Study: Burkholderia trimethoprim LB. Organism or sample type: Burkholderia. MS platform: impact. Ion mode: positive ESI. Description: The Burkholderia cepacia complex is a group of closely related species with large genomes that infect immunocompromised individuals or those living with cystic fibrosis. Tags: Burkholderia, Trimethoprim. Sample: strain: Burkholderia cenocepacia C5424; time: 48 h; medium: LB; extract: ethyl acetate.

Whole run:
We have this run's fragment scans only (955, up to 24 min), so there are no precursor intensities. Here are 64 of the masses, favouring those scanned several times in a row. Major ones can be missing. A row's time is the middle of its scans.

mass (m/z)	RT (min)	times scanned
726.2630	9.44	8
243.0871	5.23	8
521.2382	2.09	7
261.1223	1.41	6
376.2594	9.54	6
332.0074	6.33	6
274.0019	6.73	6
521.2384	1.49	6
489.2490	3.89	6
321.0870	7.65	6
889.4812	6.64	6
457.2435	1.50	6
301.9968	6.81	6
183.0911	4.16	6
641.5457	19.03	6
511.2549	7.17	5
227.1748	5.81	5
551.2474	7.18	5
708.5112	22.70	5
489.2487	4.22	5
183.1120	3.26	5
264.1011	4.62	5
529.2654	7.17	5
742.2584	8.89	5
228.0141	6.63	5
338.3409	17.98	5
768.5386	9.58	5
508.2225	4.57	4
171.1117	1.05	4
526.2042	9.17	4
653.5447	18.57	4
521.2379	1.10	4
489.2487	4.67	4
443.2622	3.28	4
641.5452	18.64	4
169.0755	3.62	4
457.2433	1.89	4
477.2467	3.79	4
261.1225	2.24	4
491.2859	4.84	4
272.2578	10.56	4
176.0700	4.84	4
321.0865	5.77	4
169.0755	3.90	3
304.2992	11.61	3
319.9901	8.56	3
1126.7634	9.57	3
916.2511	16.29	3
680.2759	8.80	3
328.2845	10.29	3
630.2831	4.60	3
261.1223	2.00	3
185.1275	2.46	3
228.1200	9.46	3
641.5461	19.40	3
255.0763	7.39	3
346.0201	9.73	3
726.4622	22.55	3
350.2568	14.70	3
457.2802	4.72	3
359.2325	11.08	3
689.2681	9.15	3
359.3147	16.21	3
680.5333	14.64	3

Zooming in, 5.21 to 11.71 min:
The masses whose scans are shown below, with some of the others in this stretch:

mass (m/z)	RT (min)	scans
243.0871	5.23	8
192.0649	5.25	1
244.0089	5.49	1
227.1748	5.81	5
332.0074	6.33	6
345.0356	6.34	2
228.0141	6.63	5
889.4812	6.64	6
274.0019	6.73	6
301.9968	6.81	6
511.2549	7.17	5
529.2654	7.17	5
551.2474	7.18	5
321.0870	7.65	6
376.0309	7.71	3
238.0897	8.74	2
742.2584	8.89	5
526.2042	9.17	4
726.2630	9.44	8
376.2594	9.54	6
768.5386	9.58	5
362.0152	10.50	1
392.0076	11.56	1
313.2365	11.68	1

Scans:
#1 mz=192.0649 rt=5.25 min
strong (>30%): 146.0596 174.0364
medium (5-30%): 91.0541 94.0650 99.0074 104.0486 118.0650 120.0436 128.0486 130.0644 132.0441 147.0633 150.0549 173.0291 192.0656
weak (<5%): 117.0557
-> C10H10NO3+; most likely C10H9NO3 as [M+H]+. No structure assigned.
Peak formulas, by exact mass:
- 192.0656 precursor
- 150.0549 C8H8NO2+ loss of C2H2O
- 146.0596 C9H8NO+ loss of CH2O2
- 132.0441 C8H6NO+ loss of C2H4O2
- 130.0644 C9H8N+ loss of CH2O3
- 128.0486 C9H6N+ loss of CH2O2 + H2O
- 120.0436 C7H6NO+ loss of C3H4O2
- 118.0650 C8H8N+ loss of C2H2O3
- 104.0486 C7H6N+ loss of C3H4O3
- 99.0074 C4H3O3+ loss of C6H7N
- 94.0650 C6H8N+ loss of C4H2O3
- 91.0541 C7H7+

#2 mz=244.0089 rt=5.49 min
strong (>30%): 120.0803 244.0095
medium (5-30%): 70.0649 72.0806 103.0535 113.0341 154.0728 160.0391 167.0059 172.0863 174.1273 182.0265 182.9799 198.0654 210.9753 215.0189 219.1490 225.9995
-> Losses from the precursor: H2O to 225.9995. Ranked ion formulas (unconfirmed): C9H10NO3S2+ 0.72. The first would be C9H9NO3S2 as [M+H]+. Assuming C9H10NO3S2+: fragment formulas: 225.9995 C9H8NO2S2+, 182.0265 C8H8NO2S+, 160.0391 C9H6NO2+, 120.0803 C8H10N+, 103.0535 C8H7+. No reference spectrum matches.

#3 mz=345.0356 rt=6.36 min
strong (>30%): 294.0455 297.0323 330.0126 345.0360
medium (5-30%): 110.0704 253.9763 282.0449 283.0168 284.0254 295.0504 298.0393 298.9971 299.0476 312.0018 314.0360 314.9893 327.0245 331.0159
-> Losses from the precursor: H2O to 327.0245, CH4S to 297.0323. Ranked ion formulas (unconfirmed): C13H11F2N2O5S+ 0.32. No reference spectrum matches.

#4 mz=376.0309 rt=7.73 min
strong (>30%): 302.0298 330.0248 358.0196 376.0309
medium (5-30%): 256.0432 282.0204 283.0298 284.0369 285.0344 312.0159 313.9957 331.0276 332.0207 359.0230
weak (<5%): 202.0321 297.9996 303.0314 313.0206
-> C17H14NO5S2+; most likely C17H13NO5S2 as [M+H]+. No structure assigned.
Peak formulas, by exact mass:
- 376.0309 precursor
- 358.0196 C17H12NO4S2+ loss of H2O
- 330.0248 C16H12NO3S2+ loss of CH2O2
- 312.0159 C16H10NO2S2+ loss of CH2O2 + H2O
- 302.0298 C15H12NO2S2+ loss of C2H2O3
- 297.9996 C15H8NO2S2+ loss of C2H6O3
- 284.0369 C15H10NO3S+ loss of C2H4O2S
- 283.0298 C15H9NO3S+•
- 282.0204 C15H8NO3S+ loss of C2H6O2S
- 202.0321 C11H8NOS+

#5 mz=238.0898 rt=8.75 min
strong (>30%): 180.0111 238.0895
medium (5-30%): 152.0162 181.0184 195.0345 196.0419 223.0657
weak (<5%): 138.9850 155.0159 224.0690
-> Losses from the precursor: C3H6 to 196.0419. Ranked ion formulas (unconfirmed): C12H16NO2S+ 0.75. The first would be C12H15NO2S as [M+H]+. Assuming C12H16NO2S+: peaks explained: 196.0419 C9H10NO2S+, 180.0111 C8H6NO2S+, 155.0159 C7H7O2S+, 152.0162 C7H6NOS+. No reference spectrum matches.

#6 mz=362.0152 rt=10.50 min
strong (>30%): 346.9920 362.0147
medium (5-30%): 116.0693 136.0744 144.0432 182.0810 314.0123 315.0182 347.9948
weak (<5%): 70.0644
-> Losses from the precursor: CH4S to 314.0123. By mass alone: 116.0693 C5H10NO2+, 70.0644 C4H8N+. Ranked ion formulas (unconfirmed): C12H12NO10S+ 0.10. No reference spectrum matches.

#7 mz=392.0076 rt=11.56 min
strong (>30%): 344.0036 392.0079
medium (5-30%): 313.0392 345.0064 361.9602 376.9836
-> Tentative composition C17H14NO4S3+.
Peak formulas, by exact mass:
- 392.0079 precursor
- 376.9836 C16H11NO4S3+•
- 361.9602 C15H8NO4S3+ loss of C2H6
- 344.0036 C16H10NO4S2+ loss of CH4S

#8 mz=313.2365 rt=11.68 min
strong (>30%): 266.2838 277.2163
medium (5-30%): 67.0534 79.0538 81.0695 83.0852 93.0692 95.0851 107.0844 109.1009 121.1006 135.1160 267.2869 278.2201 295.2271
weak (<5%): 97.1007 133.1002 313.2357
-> Ion formula C18H33O4+; adduct and structure open.

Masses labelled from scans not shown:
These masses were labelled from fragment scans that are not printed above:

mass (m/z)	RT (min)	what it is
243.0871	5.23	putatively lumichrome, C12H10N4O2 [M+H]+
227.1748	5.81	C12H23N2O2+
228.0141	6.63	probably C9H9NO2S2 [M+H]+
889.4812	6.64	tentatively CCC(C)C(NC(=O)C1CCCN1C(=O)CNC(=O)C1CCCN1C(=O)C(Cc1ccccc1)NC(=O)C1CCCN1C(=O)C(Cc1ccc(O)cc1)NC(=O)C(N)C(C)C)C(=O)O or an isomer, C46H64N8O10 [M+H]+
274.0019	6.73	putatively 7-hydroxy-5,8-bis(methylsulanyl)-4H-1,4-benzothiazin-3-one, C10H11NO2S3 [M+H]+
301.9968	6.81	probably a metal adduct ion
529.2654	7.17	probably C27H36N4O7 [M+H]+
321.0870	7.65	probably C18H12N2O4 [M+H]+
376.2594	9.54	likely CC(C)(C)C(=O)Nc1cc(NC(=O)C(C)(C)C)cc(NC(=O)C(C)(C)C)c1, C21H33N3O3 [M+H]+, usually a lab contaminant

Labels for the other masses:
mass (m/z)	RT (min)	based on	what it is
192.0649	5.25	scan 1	probably C10H9NO3 [M+H]+
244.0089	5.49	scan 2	unknown
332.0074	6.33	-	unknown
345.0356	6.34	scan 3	unknown
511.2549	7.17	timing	probably [M+H-H2O]+ of the molecule that gives 529.2654 (C27H36N4O7)
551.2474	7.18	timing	probably [M+Na]+ of the molecule that gives 529.2654 (C27H36N4O7)
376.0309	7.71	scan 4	probably C17H13NO5S2 [M+H]+
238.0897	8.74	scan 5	unknown
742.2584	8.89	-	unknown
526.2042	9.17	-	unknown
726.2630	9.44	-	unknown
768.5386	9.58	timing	probably [2M+NH4]+ of the molecule that gives 376.2594 (C21H33N3O3), usually a lab contaminant
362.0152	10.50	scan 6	unknown
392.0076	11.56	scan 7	tentatively C17H14NO4S3+
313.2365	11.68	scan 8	probably C18H33O4+

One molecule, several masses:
- At 7.17 min, 3 masses probably come from one molecule, C27H36N4O7: 529.2654 [M+H]+, 551.2474 [M+Na]+ and 511.2549 [M+H-H2O]+.
- At 9.54 min, 2 masses probably come from one molecule, likely CC(C)(C)C(=O)Nc1cc(NC(=O)C(C)(C)C)cc(NC(=O)C(C)(C)C)c1 (C21H33N3O3), usually a lab contaminant: 376.2594 [M+H]+ and 768.5386 [2M+NH4]+.